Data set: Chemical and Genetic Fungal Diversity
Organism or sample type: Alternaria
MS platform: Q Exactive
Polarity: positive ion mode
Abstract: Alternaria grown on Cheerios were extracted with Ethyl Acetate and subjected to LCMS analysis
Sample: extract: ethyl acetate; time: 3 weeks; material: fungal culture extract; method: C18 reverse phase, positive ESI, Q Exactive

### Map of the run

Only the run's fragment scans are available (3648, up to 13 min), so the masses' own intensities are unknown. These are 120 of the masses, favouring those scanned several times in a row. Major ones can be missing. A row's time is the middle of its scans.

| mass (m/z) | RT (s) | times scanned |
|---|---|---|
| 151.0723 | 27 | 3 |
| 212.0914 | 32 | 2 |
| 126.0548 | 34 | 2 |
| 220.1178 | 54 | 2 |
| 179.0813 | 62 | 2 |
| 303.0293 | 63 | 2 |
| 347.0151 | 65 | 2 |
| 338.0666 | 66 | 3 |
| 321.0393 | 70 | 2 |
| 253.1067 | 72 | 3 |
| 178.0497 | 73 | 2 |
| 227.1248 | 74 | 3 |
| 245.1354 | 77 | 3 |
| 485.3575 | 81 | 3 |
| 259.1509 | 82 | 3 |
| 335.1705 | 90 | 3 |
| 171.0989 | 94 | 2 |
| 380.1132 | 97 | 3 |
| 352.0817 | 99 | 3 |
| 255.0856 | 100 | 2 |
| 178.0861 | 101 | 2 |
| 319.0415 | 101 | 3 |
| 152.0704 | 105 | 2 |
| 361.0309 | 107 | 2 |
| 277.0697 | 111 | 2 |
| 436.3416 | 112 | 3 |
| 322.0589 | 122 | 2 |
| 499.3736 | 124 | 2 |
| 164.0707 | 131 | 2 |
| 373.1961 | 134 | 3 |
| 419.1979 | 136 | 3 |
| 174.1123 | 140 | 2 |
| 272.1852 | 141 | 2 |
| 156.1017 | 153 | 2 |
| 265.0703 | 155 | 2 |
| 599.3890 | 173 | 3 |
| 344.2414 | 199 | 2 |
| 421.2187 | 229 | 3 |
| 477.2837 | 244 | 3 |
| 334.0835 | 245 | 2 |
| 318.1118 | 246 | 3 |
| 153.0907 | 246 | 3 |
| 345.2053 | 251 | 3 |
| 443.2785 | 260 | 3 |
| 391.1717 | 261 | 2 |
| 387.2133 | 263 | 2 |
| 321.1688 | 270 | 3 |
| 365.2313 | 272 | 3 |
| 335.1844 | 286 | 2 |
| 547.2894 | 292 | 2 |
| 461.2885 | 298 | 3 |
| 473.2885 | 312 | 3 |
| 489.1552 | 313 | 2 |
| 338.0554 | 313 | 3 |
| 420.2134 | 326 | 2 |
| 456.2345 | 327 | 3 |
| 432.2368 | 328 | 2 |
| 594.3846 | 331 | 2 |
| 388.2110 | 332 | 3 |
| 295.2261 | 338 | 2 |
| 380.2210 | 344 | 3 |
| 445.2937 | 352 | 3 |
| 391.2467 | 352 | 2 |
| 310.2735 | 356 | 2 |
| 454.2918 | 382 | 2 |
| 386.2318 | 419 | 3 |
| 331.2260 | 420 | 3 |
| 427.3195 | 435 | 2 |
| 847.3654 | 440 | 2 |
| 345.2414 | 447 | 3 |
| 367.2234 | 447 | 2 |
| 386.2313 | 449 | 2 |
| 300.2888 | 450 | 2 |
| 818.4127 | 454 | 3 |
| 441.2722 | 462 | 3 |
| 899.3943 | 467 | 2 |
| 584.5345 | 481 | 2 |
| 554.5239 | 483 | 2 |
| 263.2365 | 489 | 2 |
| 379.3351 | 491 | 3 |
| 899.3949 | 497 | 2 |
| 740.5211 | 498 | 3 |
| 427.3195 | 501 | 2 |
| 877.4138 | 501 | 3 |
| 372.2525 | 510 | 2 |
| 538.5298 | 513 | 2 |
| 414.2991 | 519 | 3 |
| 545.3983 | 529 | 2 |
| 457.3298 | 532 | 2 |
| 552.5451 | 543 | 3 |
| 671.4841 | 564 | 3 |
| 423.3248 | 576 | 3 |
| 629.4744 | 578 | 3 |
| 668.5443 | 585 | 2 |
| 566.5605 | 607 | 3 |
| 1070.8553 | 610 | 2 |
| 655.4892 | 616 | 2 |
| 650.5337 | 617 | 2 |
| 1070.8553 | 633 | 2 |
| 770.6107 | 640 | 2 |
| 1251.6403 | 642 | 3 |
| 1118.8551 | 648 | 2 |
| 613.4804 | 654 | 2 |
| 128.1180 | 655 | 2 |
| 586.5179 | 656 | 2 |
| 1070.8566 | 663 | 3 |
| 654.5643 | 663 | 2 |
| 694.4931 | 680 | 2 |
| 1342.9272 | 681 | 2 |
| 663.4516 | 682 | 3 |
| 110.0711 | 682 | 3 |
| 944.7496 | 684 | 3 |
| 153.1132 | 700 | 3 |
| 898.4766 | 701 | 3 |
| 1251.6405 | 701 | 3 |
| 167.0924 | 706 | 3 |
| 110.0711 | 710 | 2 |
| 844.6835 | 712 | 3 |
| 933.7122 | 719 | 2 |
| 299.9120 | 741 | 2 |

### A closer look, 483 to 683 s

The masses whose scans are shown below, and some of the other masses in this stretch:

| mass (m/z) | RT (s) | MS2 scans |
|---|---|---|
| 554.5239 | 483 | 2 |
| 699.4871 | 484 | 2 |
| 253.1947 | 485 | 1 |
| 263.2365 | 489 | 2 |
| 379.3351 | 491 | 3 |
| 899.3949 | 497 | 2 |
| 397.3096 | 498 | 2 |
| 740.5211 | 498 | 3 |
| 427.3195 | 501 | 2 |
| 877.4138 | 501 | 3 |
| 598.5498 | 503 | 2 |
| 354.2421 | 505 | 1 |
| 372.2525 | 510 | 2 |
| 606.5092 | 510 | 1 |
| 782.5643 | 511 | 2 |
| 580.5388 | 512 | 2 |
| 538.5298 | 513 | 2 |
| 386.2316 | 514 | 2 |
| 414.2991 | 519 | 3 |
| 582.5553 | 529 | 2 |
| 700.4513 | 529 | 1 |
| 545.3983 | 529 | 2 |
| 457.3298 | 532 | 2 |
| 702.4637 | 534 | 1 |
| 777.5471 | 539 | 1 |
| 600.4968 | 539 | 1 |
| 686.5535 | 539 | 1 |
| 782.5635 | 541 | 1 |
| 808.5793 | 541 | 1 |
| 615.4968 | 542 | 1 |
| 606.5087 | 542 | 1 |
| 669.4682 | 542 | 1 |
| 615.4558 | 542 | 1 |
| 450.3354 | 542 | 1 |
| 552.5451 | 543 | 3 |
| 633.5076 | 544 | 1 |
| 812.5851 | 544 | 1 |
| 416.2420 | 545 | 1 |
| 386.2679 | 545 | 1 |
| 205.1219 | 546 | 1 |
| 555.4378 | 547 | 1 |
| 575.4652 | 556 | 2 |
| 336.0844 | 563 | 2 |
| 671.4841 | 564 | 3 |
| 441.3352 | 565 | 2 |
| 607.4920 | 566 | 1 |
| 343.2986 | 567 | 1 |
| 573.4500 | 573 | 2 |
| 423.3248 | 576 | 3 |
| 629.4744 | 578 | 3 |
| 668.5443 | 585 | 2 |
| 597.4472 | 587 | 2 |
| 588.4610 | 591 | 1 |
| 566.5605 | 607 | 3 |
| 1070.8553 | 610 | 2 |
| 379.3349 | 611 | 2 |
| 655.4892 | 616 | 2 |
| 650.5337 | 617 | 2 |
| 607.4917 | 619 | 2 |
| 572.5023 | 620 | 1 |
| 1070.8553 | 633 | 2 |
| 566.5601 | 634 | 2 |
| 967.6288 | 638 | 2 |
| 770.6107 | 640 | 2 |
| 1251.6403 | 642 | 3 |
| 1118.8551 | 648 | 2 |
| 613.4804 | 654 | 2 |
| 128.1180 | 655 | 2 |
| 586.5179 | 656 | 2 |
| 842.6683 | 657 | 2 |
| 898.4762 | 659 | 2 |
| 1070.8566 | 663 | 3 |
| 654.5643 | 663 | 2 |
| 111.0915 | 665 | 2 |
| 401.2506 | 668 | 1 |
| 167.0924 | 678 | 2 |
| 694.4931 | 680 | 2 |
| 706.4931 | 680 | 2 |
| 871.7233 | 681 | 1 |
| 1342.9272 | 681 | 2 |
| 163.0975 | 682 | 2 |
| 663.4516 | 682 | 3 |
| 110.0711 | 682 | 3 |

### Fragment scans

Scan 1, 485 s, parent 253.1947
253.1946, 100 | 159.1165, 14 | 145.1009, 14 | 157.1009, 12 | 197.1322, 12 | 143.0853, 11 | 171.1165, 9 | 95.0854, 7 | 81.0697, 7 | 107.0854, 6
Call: Composition C19H25+; not identified further. Confidence 1.00.
Candidates, with the chance of each: Dehydroepiandrosterone, CC12CCC3C(CC=C4CC(O)CCC43C)C1CCC2=O as [M+H-2H2O]+, p=0.44 | Cc1ccc2c(c1)C(O)CC1C2CCC2(C)CCCC12 as [M+H-H2O]+, p=0.03 | not listed, p=0.53
Peak formulas, by exact mass: 81.0697: C6H9+ | 95.0854: C7H11+ | 107.0854: C8H11+ | 143.0853: C11H11+ | 145.1009: C11H13+ | 157.1009: C12H13+ loss of C7H12 | 159.1165: C12H15+ loss of C7H10 | 171.1165: C13H15+ loss of C6H10 | 197.1322: C15H17+ loss of C4H8 | 253.1946: precursor

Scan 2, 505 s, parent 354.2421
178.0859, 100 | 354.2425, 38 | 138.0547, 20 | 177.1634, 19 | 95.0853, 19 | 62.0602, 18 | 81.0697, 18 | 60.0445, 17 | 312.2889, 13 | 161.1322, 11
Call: Composition C23H32NO2+; not identified further. Confidence 0.93.
Peak formulas, by exact mass: 60.0445: C2H6NO+ | 62.0602: C2H8NO+ | 81.0697: C6H9+ | 95.0853: C7H11+ | 138.0547: C7H8NO2+ | 161.1322: C12H17+ | 177.1634: C13H21+ | 178.0859: C10H12NO2+ | 354.2425: precursor

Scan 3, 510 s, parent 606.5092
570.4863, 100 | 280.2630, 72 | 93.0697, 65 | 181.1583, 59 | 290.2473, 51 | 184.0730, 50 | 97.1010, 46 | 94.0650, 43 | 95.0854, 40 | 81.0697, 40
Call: Formula only (level 4): ion C37H68NO5+; adduct uncertain.
Peak formulas, by exact mass: 81.0697: C6H9+ | 93.0697: C7H9+ | 94.0650: C6H8N+ | 95.0854: C7H11+ | 97.1010: C7H13+ | 181.1583: C12H21O+ | 280.2630: C18H34NO+ | 290.2473: C19H32NO+ | 570.4863: C37H64NO3+ loss of 2 H2O

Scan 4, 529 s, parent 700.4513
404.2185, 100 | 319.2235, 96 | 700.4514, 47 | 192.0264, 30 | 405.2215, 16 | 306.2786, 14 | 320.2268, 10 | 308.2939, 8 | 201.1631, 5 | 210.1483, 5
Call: Ranked ion formulas (unconfirmed): C39H62N3O8+, score 0.11.

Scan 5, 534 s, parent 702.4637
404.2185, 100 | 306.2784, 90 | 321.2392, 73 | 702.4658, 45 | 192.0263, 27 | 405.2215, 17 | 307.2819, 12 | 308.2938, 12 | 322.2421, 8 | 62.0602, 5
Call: By mass alone: 62.0602 C2H8NO+.

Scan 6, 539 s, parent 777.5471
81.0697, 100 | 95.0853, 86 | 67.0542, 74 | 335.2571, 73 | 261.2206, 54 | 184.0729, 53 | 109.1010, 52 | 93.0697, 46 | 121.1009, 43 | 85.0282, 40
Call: By mass alone: 109.1010 C8H13+, 95.0853 C7H11+, 93.0697 C7H9+, 85.0282 C4H5O2+, 81.0697 C6H9+, 67.0542 C5H7+.

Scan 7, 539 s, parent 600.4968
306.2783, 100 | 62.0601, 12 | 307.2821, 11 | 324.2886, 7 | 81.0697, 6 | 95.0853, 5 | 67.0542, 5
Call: Composition C38H66NO4+; not identified further. This scan alone may not settle the call. Confidence 0.93.
Peak formulas, by exact mass: 62.0601: C2H8NO+ | 67.0542: C5H7+ | 81.0697: C6H9+ | 95.0853: C7H11+ | 306.2783: C20H36NO+ | 324.2886: C20H38NO2+

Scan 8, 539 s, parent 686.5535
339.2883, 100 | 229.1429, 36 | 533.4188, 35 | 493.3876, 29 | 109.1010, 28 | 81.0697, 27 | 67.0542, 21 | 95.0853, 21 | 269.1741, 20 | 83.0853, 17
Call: Ion formula probably C39H76NO8+.
Peak formulas, by exact mass: 67.0542: C5H7+ | 81.0697: C6H9+ | 83.0853: C6H11+ | 95.0853: C7H11+ | 109.1010: C8H13+ | 229.1429: C12H21O4+ | 269.1741: C15H25O4+ | 339.2883: C21H39O3+

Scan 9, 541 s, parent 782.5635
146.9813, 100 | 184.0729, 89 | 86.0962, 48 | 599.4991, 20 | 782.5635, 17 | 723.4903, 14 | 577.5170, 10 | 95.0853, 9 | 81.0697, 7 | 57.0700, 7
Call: Likely formula C42H82NO8P ([M+Na]+, ion C42H82NNaO8P+). Confidence 0.74. Likely class: Glycerophospholipids.
Peak formulas, by exact mass: 57.0700: C4H9+ | 81.0697: C6H9+ | 86.0962: C5H12N+ | 95.0853: C7H11+ | 146.9813: C2H5NaO4P+ | 599.4991: C37H68NaO4+ | 723.4903: C39H73NaO8P+ loss of C3H9N | 782.5635: precursor

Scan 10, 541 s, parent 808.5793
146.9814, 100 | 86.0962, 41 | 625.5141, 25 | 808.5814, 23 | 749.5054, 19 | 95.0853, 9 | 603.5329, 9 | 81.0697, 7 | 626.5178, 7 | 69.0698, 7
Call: Likely formula C44H84NO8P ([M+Na]+, ion C44H84NNaO8P+). Confidence 0.82. Likely class: Glycerophospholipids.
Peak formulas, by exact mass: 69.0698: C5H9+ | 81.0697: C6H9+ | 86.0962: C5H12N+ | 95.0853: C7H11+ | 146.9814: C2H5NaO4P+ | 749.5054: C41H75NaO8P+ loss of C3H9N | 808.5814: precursor

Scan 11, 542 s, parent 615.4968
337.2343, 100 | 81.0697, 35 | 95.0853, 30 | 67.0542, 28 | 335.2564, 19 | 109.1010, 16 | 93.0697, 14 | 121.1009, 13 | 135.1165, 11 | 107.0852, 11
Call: Composition C39H67O5+; not identified further. Confidence 0.99. Likely class: Glycerolipids.
Peak formulas, by exact mass: 67.0542: C5H7+ | 81.0697: C6H9+ | 93.0697: C7H9+ | 95.0853: C7H11+ | 107.0852: C8H11+ | 109.1010: C8H13+ | 135.1165: C10H15+ | 335.2564: C21H35O3+

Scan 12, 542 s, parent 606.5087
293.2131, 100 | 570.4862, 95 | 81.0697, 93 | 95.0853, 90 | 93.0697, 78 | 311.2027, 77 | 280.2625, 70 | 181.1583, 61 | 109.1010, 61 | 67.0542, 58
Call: A weak lead: Cer 37:4;O4, C37H67NO5, [M+H]+. This scan alone may not settle the call. Confidence 0.50.
Peak formulas, by exact mass: 67.0542: C5H7+ | 81.0697: C6H9+ | 93.0697: C7H9+ | 95.0853: C7H11+ | 109.1010: C8H13+ | 181.1583: C12H21O+ | 280.2625: C18H34NO+ | 293.2131: C21H27N+• | 570.4862: C37H64NO3+ loss of 2 H2O

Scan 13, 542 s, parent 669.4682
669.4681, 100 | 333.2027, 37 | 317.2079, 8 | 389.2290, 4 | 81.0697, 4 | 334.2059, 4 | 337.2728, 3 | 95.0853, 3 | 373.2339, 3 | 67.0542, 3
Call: Ion formula probably C39H66NaO7+.
Peak formulas, by exact mass: 67.0542: C5H7+ | 81.0697: C6H9+ | 95.0853: C7H11+ | 317.2079: C18H30NaO3+ | 333.2027: C18H30NaO4+ | 337.2728: C21H37O3+ | 373.2339: C21H34NaO4+ | 389.2290: C21H34NaO5+ | 669.4681: precursor

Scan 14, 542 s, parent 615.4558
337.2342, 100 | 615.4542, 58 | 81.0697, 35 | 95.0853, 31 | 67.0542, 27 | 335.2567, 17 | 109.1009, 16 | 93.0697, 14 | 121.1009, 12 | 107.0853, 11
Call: By mass alone: 109.1009 C8H13+, 107.0853 C8H11+, 95.0853 C7H11+, 93.0697 C7H9+, 81.0697 C6H9+, 67.0542 C5H7+.

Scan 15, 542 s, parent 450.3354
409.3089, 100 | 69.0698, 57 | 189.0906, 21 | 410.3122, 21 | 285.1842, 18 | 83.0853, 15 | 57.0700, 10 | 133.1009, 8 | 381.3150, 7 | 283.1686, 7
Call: Ranked ion formulas (unconfirmed): C30H44NO2+, score 0.77. Assuming C30H44NO2+: fragments: 409.3089 C28H41O2+, 381.3150 C27H41O+, 285.1842 C19H25O2+, 283.1686 C19H23O2+, 189.0906 C12H13O2+, 133.1009 C10H13+, 83.0853 C6H11+, 69.0698 C5H9+, 57.0700 C4H9+.

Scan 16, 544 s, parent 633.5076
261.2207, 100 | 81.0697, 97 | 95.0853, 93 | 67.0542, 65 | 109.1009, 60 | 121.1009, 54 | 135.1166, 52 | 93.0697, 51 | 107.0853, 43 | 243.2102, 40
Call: Ion formula probably C39H69O6+.
Peak formulas, by exact mass: 67.0542: C5H7+ | 81.0697: C6H9+ | 93.0697: C7H9+ | 95.0853: C7H11+ | 107.0853: C8H11+ | 109.1009: C8H13+ | 135.1166: C10H15+ | 243.2102: C18H27+ | 261.2207: C18H29O+

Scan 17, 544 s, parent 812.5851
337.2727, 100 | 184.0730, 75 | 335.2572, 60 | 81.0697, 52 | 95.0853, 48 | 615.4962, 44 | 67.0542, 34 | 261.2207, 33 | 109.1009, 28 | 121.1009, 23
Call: By mass alone: 109.1009 C8H13+, 95.0853 C7H11+, 81.0697 C6H9+, 67.0542 C5H7+.

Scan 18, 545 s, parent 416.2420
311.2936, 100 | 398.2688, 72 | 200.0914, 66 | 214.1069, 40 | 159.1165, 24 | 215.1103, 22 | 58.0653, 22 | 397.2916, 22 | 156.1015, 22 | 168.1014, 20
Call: Likely formula C24H33NO5 ([M+H]+, ion C24H34NO5+). Confidence 0.76.
Peak formulas, by exact mass: 58.0653: C3H8N+ | 156.1015: C8H14NO2+ | 159.1165: C12H15+ | 168.1014: C9H14NO2+ | 200.0914: C9H14NO4+ | 214.1069: C10H16NO4+

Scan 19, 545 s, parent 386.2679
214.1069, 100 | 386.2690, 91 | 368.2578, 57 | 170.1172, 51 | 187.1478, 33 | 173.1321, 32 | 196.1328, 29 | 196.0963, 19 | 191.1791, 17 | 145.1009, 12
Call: Likely formula C24H35NO3 ([M+H]+, ion C24H36NO3+). Confidence 0.81.
Peak formulas, by exact mass: 145.1009: C11H13+ | 170.1172: C9H16NO2+ | 173.1321: C13H17+ | 187.1478: C14H19+ | 191.1791: C14H23+ | 196.0963: C10H14NO3+ | 196.1328: C11H18NO2+ | 368.2578: C24H34NO2+ loss of H2O | 386.2690: precursor

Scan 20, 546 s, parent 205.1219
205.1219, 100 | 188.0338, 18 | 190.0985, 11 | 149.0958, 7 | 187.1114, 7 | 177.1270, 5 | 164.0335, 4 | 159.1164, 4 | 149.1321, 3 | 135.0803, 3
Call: Composition C13H17O2+; not identified further. Confidence 0.97.
Candidates for C13H16O2 [M+H]+, with the chance of each: 2,5,7,8-tetramethyl-2H-chromen-6-ol, Cc1c(C)c2c(c(C)c1O)C=CC(C)O2, p=0.26 | not listed, p=0.74
Peak formulas, by exact mass: 135.0803: C9H11O+ loss of C4H6O | 149.0958: C10H13O+ loss of C3H4O | 149.1321: C11H17+ loss of C2O2 | 159.1164: C12H15+ loss of CH2O2 | 177.1270: C12H17O+ loss of CO | 187.1114: C13H15O+ loss of H2O | 190.0985: C12H14O2+• | 205.1219: precursor

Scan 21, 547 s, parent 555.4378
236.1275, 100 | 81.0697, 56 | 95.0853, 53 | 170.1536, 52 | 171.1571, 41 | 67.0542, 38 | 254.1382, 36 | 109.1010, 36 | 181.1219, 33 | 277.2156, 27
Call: Ion formula probably C34H60NaO4+. This ion alone may not settle the call. Confidence 0.57.
Peak formulas, by exact mass: 67.0542: C5H7+ | 81.0697: C6H9+ | 95.0853: C7H11+ | 109.1010: C8H13+ | 181.1219: C11H17O2+ | 277.2156: C18H29O2+

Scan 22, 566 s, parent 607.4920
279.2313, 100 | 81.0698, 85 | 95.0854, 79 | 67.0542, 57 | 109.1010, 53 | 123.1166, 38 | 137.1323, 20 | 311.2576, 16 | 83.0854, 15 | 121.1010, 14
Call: Ion formula probably C37H67O6+. Confidence 0.54.
Peak formulas, by exact mass: 67.0542: C5H7+ | 81.0698: C6H9+ | 83.0854: C6H11+ | 95.0854: C7H11+ | 109.1010: C8H13+ | 123.1166: C9H15+ | 137.1323: C10H17+ | 279.2313: C18H31O2+ | 311.2576: C19H35O3+

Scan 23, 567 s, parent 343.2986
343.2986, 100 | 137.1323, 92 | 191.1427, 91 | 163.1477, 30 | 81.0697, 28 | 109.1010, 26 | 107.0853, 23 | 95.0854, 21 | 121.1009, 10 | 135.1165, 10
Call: Composition C24H39O+; not identified further. Confidence 0.99.
Peak formulas, by exact mass: 81.0697: C6H9+ | 95.0854: C7H11+ | 107.0853: C8H11+ | 109.1010: C8H13+ | 135.1165: C10H15+ | 137.1323: C10H17+ | 163.1477: C12H19+ | 191.1427: C13H19O+ | 343.2986: precursor

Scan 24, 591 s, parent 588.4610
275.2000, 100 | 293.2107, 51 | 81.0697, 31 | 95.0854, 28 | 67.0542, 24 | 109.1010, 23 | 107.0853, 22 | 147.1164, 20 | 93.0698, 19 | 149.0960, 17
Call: Ion formula probably C36H62NO5+. Confidence 0.59.
Peak formulas, by exact mass: 67.0542: C5H7+ | 81.0697: C6H9+ | 93.0698: C7H9+ | 95.0854: C7H11+ | 107.0853: C8H11+ | 109.1010: C8H13+ | 147.1164: C11H15+ | 149.0960: C10H13O+ | 275.2000: C18H27O2+ | 293.2107: C18H29O3+

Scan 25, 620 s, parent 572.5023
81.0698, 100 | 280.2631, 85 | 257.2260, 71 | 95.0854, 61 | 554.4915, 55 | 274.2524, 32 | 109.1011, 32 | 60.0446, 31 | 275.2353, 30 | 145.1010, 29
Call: Ion formula probably C37H66NO3+. Confidence 0.78.
Peak formulas, by exact mass: 60.0446: C2H6NO+ | 81.0698: C6H9+ | 95.0854: C7H11+ | 109.1011: C8H13+ | 145.1010: C11H13+ | 257.2260: C19H29+ | 274.2524: C19H32N+ | 280.2631: C18H34NO+ | 554.4915: C37H64NO2+ loss of H2O

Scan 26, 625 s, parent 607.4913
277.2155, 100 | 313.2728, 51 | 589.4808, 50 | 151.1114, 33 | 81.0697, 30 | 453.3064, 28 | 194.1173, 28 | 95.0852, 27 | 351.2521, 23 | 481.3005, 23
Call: Ion formula probably C37H67O6+.
Peak formulas, by exact mass: 81.0697: C6H9+ | 95.0852: C7H11+ | 151.1114: C10H15O+ | 277.2155: C18H29O2+ | 313.2728: C19H37O3+ | 351.2521: C21H35O4+ | 589.4808: C37H65O5+ loss of H2O

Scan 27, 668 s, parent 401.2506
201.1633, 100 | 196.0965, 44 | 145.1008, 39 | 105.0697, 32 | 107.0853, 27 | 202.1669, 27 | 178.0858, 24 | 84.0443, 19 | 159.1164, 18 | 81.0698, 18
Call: Composition C24H34NO4+; not identified further. The selected precursor is its M+1 isotope peak. Confidence 0.90.

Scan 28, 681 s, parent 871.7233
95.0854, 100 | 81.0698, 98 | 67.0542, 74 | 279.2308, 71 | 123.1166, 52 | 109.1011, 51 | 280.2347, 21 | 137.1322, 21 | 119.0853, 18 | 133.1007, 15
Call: By mass alone: 137.1322 C10H17+, 133.1007 C10H13+, 123.1166 C9H15+, 119.0853 C9H11+, 109.1011 C8H13+, 95.0854 C7H11+, 81.0698 C6H9+, 67.0542 C5H7+.

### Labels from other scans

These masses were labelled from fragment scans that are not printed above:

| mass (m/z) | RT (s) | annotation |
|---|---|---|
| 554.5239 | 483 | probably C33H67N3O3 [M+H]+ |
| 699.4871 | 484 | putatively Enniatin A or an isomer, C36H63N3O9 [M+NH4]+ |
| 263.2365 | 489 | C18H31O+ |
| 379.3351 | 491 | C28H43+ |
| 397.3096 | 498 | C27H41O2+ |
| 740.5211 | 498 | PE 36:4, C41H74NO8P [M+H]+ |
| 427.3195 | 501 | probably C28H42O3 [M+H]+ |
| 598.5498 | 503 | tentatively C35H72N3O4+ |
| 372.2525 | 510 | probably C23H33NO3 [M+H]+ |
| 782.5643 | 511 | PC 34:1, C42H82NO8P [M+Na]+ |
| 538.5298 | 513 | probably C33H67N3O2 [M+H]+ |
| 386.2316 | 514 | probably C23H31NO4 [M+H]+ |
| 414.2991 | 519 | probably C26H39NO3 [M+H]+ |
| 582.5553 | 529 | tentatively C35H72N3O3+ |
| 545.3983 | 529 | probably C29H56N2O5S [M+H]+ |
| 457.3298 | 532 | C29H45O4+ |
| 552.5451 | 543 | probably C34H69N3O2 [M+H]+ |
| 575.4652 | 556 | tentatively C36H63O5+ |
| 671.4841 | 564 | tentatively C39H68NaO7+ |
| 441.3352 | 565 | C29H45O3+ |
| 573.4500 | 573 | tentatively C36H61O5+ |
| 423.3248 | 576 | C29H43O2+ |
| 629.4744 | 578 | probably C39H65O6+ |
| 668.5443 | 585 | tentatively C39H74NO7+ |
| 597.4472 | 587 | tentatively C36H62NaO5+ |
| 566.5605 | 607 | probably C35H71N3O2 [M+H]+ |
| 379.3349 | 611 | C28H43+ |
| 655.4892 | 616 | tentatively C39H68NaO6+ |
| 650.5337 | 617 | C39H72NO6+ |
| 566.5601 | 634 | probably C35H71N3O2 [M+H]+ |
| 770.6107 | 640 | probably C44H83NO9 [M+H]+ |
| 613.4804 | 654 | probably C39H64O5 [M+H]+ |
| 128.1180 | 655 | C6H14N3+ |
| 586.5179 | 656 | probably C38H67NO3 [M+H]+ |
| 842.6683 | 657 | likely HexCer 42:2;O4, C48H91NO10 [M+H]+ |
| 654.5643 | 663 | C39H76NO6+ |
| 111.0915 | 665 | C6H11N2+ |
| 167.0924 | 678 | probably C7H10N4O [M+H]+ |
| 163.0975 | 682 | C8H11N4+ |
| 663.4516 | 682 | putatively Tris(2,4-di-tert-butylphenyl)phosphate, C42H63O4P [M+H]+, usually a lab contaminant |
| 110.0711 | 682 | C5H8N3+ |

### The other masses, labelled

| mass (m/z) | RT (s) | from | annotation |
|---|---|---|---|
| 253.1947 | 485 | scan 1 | C19H25+ |
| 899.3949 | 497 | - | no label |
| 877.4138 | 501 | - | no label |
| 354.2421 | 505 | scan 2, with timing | probably [M+H-H2O]+ of the molecule that gives 372.2525 (C23H33NO3) |
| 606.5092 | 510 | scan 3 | C37H68NO5+ |
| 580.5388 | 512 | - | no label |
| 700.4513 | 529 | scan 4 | no label |
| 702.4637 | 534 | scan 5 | no label |
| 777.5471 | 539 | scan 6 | no label |
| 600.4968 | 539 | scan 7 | probably C38H66NO4+ |
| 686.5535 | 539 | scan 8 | tentatively C39H76NO8+ |
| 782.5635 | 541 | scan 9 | probably C42H82NO8P [M+Na]+ |
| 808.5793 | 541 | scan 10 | probably C44H84NO8P [M+Na]+ |
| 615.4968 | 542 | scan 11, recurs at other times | C39H67O5+ (perhaps background, or a peak's tail) |
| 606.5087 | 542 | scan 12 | tentatively Cer 37:4;O4, C37H67NO5 [M+H]+ |
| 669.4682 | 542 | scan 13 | tentatively C39H66NaO7+ |
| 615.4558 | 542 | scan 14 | no label |
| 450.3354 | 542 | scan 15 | no label |
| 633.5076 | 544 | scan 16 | tentatively C39H69O6+ |
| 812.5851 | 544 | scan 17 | no label |
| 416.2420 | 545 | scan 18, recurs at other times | probably C24H33NO5 [M+H]+ (perhaps background, or a peak's tail) |
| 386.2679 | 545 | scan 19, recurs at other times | probably C24H35NO3 [M+H]+ (perhaps background, or a peak's tail) |
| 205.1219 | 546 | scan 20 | C13H17O2+ |
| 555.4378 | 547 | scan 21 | tentatively C34H60NaO4+ |
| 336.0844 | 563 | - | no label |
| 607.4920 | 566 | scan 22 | tentatively C37H67O6+ |
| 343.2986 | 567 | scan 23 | C24H39O+ |
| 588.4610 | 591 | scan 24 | tentatively C36H62NO5+ |
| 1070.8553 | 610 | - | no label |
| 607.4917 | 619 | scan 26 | tentatively C37H67O6+ |
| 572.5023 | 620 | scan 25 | tentatively C37H66NO3+ |
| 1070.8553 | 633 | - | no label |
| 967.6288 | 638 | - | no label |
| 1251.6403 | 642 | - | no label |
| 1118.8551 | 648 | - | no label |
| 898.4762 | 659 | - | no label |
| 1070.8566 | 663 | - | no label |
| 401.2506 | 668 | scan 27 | perhaps an isotope peak of C24H34NO4+ |
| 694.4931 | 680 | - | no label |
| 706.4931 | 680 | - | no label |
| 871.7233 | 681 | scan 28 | no label |
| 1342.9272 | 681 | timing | probably [2M+NH4]+ of the molecule that gives 663.4516 (putatively Tris(2,4-di-tert-butylphenyl)phosphate), usually a lab contaminant |

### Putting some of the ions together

- At 510 s, 2 masses probably come from one molecule, C23H33NO3: 372.2525 [M+H]+ and 354.2421 [M+H-H2O]+.
- At 682 s, 2 masses probably come from one molecule, putatively Tris(2,4-di-tert-butylphenyl)phosphate (C42H63O4P), usually a lab contaminant: 663.4516 [M+H]+ and 1342.9272 [2M+NH4]+.